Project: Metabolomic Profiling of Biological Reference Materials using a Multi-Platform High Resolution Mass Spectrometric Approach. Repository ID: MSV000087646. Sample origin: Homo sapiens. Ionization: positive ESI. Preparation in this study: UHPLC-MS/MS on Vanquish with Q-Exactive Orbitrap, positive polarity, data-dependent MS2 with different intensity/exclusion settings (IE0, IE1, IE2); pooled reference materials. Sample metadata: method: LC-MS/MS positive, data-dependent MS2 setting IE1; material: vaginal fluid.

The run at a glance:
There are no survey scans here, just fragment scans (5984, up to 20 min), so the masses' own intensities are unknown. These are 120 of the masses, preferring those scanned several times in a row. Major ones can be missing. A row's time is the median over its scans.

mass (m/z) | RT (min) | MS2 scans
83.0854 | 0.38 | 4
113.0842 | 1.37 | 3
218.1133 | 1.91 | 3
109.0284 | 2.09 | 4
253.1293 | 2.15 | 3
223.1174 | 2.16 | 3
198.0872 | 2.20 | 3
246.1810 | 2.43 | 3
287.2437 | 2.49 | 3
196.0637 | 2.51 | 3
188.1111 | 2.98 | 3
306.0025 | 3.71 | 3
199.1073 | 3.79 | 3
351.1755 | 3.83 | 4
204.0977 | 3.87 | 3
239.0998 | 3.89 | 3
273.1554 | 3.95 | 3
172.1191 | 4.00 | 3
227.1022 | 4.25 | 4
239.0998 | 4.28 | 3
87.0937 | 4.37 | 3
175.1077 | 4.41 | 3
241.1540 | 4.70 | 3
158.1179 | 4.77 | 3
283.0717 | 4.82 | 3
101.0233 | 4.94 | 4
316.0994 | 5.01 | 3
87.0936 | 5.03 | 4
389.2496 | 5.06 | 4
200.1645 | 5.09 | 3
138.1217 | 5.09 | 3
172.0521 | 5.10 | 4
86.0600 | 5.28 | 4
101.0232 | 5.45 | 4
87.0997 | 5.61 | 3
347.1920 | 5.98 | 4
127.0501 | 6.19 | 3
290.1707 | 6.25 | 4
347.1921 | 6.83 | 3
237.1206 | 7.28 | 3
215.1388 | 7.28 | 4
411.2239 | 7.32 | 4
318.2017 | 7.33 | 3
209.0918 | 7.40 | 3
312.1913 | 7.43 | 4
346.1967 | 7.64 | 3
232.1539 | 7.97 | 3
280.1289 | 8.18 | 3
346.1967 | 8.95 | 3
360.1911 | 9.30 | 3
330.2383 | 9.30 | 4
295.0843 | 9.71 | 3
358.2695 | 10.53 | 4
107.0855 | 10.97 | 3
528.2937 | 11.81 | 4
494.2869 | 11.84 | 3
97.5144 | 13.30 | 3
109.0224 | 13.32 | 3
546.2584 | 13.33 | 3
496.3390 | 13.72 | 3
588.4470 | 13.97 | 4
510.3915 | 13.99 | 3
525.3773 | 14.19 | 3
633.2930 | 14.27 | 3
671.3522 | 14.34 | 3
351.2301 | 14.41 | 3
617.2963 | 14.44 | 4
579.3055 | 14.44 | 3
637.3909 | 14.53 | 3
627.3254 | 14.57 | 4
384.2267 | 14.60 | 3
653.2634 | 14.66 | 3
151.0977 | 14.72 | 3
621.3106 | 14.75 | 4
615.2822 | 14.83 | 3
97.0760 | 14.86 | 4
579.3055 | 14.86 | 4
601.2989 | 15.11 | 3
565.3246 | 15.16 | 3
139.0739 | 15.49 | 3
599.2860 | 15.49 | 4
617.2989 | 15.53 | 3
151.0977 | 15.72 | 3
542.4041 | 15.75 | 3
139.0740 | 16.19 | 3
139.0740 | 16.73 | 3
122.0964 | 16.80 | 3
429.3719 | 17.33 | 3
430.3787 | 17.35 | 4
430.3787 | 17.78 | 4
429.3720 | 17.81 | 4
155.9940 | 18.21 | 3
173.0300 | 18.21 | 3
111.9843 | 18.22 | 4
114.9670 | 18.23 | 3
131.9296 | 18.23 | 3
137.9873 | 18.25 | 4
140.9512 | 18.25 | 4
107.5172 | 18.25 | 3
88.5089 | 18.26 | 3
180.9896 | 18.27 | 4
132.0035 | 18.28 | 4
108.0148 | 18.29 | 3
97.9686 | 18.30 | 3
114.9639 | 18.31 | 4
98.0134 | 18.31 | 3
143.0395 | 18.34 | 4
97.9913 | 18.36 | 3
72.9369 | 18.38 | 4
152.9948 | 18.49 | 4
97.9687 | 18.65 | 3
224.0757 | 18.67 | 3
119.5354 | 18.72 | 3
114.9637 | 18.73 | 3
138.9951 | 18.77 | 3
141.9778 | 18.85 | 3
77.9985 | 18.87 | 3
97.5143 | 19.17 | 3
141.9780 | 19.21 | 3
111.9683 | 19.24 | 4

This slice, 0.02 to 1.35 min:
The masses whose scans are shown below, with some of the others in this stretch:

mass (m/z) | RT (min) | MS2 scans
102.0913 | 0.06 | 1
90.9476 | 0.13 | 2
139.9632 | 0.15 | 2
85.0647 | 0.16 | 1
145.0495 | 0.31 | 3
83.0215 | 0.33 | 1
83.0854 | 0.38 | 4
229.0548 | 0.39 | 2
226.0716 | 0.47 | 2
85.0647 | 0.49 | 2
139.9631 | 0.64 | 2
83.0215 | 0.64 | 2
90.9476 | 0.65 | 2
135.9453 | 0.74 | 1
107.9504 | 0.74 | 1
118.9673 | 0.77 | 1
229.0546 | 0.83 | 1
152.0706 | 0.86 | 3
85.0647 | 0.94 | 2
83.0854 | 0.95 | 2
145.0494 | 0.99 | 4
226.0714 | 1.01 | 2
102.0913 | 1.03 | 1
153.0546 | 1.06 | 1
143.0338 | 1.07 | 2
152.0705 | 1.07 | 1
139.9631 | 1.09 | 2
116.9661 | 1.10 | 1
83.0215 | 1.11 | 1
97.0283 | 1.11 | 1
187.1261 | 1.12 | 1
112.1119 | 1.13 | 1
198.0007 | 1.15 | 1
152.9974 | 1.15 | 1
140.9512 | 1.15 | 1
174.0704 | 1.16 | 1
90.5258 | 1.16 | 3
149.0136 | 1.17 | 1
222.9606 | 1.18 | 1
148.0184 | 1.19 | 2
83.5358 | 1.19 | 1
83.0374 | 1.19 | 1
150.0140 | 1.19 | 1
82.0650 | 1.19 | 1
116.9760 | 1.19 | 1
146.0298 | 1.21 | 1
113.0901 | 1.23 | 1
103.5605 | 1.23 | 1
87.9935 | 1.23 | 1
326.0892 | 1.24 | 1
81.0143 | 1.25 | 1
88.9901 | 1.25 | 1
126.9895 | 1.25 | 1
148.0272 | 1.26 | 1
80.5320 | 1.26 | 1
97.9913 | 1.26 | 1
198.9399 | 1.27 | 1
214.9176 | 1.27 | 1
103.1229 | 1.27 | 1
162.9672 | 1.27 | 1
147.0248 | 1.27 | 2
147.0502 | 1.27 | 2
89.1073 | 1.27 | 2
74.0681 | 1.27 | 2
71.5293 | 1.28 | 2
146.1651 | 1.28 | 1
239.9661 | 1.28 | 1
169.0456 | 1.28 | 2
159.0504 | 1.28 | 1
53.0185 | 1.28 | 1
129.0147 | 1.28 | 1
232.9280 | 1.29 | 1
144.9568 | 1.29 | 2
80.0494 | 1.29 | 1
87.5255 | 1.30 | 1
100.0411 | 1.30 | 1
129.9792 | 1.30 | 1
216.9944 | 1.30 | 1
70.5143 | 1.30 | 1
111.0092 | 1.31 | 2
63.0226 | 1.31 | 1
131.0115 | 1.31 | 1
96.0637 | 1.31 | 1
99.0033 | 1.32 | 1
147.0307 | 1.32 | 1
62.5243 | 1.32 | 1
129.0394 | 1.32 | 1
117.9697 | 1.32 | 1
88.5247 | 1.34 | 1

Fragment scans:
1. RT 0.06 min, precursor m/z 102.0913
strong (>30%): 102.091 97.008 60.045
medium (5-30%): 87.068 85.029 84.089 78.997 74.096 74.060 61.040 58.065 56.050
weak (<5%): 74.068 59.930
The ion is C5H12NO+. (p = 1.00).
Peaks:
- 56.050 = C3H6N+ loss of C2H6O
- 58.065 = C3H8N+ loss of C2H4O
- 60.045 = C2H6NO+ loss of C3H6
- 74.060 = C3H8NO+ loss of C2H4
- 74.096 = C4H12N+ loss of CO
- 102.091 = C5H12NO+ (precursor)

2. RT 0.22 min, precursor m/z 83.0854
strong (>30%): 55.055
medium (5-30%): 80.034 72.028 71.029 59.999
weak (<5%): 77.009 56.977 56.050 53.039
The ion is C6H11+. (p = 1.00).
Peaks:
- 53.039 = C4H5+ loss of C2H6
- 55.055 = C4H7+ loss of C2H4
Possible structures for C6H12O [M+H-H2O]+ (probability):
- 3-Hexen-1-ol, CCC=CCCO (0.23)
- 1-hexen-3-ol, C=CC(O)CCC (0.08)
- Cyclohexanol, OC1CCCCC1 (0.06)
- other (0.63)

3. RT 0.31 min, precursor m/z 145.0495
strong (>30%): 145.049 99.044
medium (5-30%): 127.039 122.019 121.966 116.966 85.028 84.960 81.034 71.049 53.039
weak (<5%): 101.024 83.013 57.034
The ion is C6H9O4+. (p = 1.00).
Peaks:
- 53.039 = C4H5+ loss of C2H4O4
- 57.034 = C3H5O+ loss of C3H4O3
- 71.049 = C4H7O+ loss of C2H2O3
- 81.034 = C5H5O+ loss of CH2O2 + H2O
- 83.013 = C4H3O2+ loss of C2H6O2
- 85.028 = C4H5O2+ loss of C2H4O2
- 99.044 = C5H7O2+ loss of CH2O2
- 127.039 = C6H7O3+ loss of H2O
- 145.049 = C6H9O4+ (precursor)

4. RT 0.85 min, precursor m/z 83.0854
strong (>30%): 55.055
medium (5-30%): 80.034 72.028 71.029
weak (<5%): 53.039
The ion is C6H11+. (p = 1.00).
Peaks:
- 53.039 = C4H5+ loss of C2H6
- 55.055 = C4H7+ loss of C2H4
Possible structures for C6H12O [M+H-H2O]+ (probability):
- 3-Hexen-1-ol, CCC=CCCO (0.23)
- 1-hexen-3-ol, C=CC(O)CCC (0.08)
- Cyclohexanol, OC1CCCCC1 (0.06)
- other (0.63)

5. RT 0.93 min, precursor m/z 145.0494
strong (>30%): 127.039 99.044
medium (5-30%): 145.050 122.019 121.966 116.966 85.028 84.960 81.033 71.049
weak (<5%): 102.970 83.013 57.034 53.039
The ion is C6H9O4+. (p = 1.00).
Peaks:
- 53.039 = C4H5+ loss of C2H4O4
- 57.034 = C3H5O+ loss of C3H4O3
- 71.049 = C4H7O+ loss of C2H2O3
- 81.033 = C5H5O+ loss of CH2O2 + H2O
- 85.028 = C4H5O2+ loss of C2H4O2
- 99.044 = C5H7O2+ loss of CH2O2
- 127.039 = C6H7O3+ loss of H2O
- 145.050 = C6H9O4+ (precursor)

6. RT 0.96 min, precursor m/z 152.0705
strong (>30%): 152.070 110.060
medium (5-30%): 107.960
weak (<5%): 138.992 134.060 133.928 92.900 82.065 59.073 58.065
The ion is C8H10NO2+. (p = 1.00).
Peaks:
- 82.065 = C5H8N+ loss of C3H2O2
- 110.060 = C6H8NO+ loss of C2H2O
- 152.070 = C8H10NO2+ (precursor)

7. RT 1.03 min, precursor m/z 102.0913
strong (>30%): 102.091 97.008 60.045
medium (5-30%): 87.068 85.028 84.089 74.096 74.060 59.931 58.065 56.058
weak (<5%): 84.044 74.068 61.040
The ion is C5H12NO+. (p = 1.00).
Peaks:
- 58.065 = C3H8N+ loss of C2H4O
- 60.045 = C2H6NO+ loss of C3H6
- 74.060 = C3H8NO+ loss of C2H4
- 74.096 = C4H12N+ loss of CO
- 102.091 = C5H12NO+ (precursor)

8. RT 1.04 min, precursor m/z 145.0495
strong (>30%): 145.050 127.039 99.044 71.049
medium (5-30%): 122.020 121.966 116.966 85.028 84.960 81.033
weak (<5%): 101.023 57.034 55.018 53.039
The ion is C6H9O4+. (p = 1.00).
Peaks:
- 53.039 = C4H5+ loss of C2H4O4
- 57.034 = C3H5O+ loss of C3H4O3
- 71.049 = C4H7O+ loss of C2H2O3
- 81.033 = C5H5O+ loss of CH2O2 + H2O
- 85.028 = C4H5O2+ loss of C2H4O2
- 99.044 = C5H7O2+ loss of CH2O2
- 127.039 = C6H7O3+ loss of H2O
- 145.050 = C6H9O4+ (precursor)

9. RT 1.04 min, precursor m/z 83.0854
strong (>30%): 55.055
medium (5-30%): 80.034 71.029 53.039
The ion is C6H11+. (p = 1.00).
Peaks:
- 53.039 = C4H5+ loss of C2H6
- 55.055 = C4H7+ loss of C2H4
Possible structures for C6H12O [M+H-H2O]+ (probability):
- 3-Hexen-1-ol, CCC=CCCO (0.23)
- 1-hexen-3-ol, C=CC(O)CCC (0.08)
- Cyclohexanol, OC1CCCCC1 (0.06)
- other (0.63)

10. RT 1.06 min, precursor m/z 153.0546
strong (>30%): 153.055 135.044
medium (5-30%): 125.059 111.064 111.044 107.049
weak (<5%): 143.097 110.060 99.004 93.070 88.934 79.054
C8H9O3+; most likely C8H8O3 as [M+H]+. No structure assigned. (p = 0.91).
Peaks:
- 79.054 = C6H7+ loss of C2H2O3
- 107.049 = C7H7O+ loss of CH2O2
- 111.044 = C6H7O2+ loss of C2H2O
- 125.059 = C7H9O2+ loss of CO
- 135.044 = C8H7O2+ loss of H2O
- 153.055 = C8H9O3+ (precursor)
Possible structures for C8H8O3 [M+H]+ (probability):
- 3-Methylsalicylic acid, Cc1cccc(C(=O)O)c1O (0.09)
- 4-Methylsalicylic acid, Cc1ccc(C(=O)O)c(O)c1 (0.04)
- other (0.87)

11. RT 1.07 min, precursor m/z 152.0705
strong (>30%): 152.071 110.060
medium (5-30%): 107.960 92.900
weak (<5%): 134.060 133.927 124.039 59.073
The ion is C8H10NO2+. (p = 1.00).
Peaks:
- 110.060 = C6H8NO+ loss of C2H2O
- 124.039 = C6H6NO2+ loss of C2H4
- 134.060 = C8H8NO+ loss of H2O
- 152.071 = C8H10NO2+ (precursor)

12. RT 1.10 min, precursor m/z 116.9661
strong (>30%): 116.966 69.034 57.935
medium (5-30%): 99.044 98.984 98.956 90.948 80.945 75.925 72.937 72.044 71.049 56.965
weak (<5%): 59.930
Reads as inorganic or metal-containing ion. (p = 0.80)

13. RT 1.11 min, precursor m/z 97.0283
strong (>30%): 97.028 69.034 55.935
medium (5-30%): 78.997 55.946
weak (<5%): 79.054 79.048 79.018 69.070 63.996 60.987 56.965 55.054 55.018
Best ion formula, uncertain: C5H5O2+.

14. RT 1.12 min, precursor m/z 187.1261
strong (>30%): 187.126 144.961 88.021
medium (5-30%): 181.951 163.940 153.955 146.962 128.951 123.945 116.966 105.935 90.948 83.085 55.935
Best ion formula, uncertain: C9H19N2S+. This scan alone may not settle the call.

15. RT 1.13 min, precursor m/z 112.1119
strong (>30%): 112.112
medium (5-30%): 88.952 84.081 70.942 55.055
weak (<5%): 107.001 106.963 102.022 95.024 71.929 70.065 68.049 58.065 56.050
The ion is C7H14N+.

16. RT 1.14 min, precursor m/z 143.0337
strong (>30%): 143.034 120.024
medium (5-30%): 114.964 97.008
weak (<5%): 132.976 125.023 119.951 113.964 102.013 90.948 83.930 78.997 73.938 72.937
Best ion formula, uncertain: C6H7O4+. This scan alone may not settle the call. Much of the strong signal is not assigned to this ion.

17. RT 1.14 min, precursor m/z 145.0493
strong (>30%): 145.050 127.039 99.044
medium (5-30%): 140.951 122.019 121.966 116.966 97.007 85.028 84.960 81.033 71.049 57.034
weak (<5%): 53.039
The ion is C6H9O4+. (p = 1.00).
Peaks:
- 53.039 = C4H5+ loss of C2H4O4
- 57.034 = C3H5O+ loss of C3H4O3
- 71.049 = C4H7O+ loss of C2H2O3
- 81.033 = C5H5O+ loss of CH2O2 + H2O
- 85.028 = C4H5O2+ loss of C2H4O2
- 99.044 = C5H7O2+ loss of CH2O2
- 127.039 = C6H7O3+ loss of H2O
- 145.050 = C6H9O4+ (precursor)

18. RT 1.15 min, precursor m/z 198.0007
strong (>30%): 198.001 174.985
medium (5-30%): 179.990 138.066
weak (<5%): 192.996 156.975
Reads as inorganic or metal-containing ion. (p = 0.80)

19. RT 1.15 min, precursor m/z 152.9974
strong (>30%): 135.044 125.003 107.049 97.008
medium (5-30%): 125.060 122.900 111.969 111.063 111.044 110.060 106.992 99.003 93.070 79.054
Reads as metal adduct ion. This scan alone may not settle the call. (p = 0.75)

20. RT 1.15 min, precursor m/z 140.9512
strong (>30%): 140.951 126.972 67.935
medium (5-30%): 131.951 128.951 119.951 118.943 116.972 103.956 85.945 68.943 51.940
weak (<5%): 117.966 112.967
Reads as inorganic or metal-containing ion. (p = 0.80)

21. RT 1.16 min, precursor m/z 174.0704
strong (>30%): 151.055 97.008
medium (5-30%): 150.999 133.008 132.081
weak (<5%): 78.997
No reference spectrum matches. Formula: undetermined.

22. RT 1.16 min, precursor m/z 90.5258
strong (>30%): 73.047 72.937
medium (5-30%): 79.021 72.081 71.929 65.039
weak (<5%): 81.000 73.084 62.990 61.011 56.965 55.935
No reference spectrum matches. Formula: undetermined.

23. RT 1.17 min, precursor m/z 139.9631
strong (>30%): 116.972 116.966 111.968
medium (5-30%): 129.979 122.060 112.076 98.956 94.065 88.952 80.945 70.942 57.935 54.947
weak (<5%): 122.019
Reads as inorganic or metal-containing ion. (p = 0.80)

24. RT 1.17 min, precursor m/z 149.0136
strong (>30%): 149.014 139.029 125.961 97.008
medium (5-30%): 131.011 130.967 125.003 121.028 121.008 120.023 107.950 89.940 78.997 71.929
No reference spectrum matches. Formula: undetermined. Precursor loses C3H9N to 89.940.

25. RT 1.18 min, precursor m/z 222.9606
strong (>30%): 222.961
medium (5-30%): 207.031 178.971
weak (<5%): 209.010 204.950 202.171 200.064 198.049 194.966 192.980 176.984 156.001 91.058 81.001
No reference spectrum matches. Formula: undetermined. Precursor loses CO to 194.966, CO2 to 178.971.

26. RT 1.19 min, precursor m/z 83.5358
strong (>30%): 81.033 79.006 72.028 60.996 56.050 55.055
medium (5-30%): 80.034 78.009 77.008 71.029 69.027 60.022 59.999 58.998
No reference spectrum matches. Formula: undetermined.

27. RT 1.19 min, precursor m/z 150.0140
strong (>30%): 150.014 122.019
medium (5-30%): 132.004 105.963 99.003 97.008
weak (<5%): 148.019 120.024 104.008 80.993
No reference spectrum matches. Formula: undetermined. Precursor loses H2O to 132.004, CO to 122.019.

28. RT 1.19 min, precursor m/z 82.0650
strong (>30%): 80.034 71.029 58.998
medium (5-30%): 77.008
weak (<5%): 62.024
The ion is C5H8N+. Another ion of the same compound would help confirm this. Much of the strong signal is not assigned to this ion.

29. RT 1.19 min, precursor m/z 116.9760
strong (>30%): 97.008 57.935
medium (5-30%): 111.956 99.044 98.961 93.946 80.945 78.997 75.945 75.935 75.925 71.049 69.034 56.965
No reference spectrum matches. Formula: undetermined.

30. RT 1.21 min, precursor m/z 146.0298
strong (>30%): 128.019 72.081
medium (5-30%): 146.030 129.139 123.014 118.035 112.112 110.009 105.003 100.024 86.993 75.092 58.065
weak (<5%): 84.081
Likely magnesium adduct ion: MgC3H8NO4+. (p = 0.55)

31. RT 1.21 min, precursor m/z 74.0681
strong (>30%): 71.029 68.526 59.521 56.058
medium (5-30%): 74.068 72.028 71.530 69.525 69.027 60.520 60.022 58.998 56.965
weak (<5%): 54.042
The ion is C4H9O+. The selected precursor is its M+1 isotope peak.

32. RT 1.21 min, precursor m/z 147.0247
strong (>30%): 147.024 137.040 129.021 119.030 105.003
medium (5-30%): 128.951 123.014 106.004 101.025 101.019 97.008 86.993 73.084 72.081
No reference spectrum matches. Formula: undetermined. Precursor loses CO to 119.030.

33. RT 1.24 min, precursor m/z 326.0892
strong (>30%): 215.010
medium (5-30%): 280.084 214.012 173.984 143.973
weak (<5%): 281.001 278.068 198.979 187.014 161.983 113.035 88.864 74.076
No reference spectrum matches. Ranked ion formulas (unconfirmed): C13H17N3O5P+, score 0.14; C11H20NO8S+, score 0.09. Precursor loses CH2O2 to 280.084.

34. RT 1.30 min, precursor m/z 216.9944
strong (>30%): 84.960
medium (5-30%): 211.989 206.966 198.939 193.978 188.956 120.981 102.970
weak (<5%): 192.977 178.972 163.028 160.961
Reads as inorganic or metal-containing ion. (p = 0.80)

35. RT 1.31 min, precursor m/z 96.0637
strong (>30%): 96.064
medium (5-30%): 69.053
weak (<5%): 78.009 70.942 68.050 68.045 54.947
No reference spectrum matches. Formula: undetermined. Precursor loses HCN to 69.053.

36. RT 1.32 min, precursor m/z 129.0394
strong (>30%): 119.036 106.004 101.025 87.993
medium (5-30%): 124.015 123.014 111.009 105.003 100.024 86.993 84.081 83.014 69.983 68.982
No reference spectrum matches. Formula: undetermined. Precursor loses C3H6 to 86.993.

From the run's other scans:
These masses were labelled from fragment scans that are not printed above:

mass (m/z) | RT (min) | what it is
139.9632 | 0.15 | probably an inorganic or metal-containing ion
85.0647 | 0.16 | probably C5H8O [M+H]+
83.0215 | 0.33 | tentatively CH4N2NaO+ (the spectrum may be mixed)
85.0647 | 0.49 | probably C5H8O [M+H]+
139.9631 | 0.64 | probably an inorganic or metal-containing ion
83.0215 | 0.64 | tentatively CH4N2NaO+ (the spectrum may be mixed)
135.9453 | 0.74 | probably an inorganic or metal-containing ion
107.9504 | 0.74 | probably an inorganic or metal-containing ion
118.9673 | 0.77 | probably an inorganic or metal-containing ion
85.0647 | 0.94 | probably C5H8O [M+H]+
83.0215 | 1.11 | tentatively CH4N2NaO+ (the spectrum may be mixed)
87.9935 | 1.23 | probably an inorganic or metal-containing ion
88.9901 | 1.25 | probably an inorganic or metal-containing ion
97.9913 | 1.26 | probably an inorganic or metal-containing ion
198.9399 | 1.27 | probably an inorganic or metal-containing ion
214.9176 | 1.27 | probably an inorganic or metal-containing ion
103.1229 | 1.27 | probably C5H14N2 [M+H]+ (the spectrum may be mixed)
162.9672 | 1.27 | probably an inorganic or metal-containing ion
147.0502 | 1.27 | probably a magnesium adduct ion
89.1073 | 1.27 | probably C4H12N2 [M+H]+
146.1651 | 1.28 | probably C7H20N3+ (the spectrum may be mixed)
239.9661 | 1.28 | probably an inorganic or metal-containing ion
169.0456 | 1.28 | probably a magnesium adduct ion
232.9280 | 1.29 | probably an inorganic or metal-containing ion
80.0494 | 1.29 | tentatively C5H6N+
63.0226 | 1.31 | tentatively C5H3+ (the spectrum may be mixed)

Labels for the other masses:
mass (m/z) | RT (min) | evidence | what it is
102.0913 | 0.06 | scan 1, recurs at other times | C5H12NO+ (perhaps background, or a peak's tail)
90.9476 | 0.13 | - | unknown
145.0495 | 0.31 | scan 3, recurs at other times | C6H9O4+ (perhaps background, or a peak's tail)
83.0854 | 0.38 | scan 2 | C6H11+
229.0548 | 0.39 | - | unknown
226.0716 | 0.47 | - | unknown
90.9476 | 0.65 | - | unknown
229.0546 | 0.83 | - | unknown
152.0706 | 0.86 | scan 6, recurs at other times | C8H10NO2+ (perhaps background, or a peak's tail)
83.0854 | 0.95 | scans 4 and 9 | C6H11+
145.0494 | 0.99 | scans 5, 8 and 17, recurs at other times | C6H9O4+ (perhaps background, or a peak's tail)
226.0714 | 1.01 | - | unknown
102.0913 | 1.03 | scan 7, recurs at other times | C5H12NO+ (perhaps background, or a peak's tail)
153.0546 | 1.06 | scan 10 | probably C8H8O3 [M+H]+
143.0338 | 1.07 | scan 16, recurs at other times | tentatively C6H7O4+ (the spectrum may be mixed) (perhaps background, or a peak's tail)
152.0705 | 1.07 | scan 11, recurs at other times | C8H10NO2+ (perhaps background, or a peak's tail)
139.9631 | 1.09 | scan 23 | probably an inorganic or metal-containing ion
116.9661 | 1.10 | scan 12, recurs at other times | probably an inorganic or metal-containing ion (perhaps background, or a peak's tail)
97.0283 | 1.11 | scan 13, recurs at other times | tentatively C5H5O2+ (perhaps background, or a peak's tail)
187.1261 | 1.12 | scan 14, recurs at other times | tentatively C9H19N2S+ (perhaps background, or a peak's tail)
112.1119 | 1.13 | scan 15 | probably C7H14N+
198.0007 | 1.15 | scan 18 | probably an inorganic or metal-containing ion
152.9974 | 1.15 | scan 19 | probably a metal adduct ion
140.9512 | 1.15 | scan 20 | probably an inorganic or metal-containing ion
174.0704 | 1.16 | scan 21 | unknown
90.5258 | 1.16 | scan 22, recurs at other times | unknown (perhaps background, or a peak's tail)
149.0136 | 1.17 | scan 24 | unknown
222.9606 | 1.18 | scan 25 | unknown
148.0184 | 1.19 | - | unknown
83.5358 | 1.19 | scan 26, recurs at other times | unknown (perhaps background, or a peak's tail)
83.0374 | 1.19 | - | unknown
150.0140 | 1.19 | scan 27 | unknown
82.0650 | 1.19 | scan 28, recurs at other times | probably C5H8N+ (the spectrum may be mixed) (perhaps background, or a peak's tail)
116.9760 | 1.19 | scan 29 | unknown
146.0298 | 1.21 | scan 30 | probably a magnesium adduct ion
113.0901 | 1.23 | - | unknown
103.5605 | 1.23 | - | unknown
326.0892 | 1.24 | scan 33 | unknown
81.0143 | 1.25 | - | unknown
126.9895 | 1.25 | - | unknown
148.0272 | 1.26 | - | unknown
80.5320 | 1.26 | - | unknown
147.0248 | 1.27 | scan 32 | unknown
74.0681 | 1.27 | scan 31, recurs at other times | perhaps an isotope peak of C4H9O+ (perhaps background, or a peak's tail)
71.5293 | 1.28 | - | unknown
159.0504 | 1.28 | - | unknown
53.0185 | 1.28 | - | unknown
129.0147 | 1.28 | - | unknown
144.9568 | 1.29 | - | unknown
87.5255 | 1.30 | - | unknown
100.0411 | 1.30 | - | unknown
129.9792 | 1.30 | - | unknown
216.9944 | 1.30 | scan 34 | probably an inorganic or metal-containing ion
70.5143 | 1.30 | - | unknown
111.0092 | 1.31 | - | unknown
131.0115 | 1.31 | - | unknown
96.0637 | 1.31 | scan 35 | unknown
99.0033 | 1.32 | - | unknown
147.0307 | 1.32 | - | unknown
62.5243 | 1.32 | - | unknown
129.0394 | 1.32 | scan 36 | unknown
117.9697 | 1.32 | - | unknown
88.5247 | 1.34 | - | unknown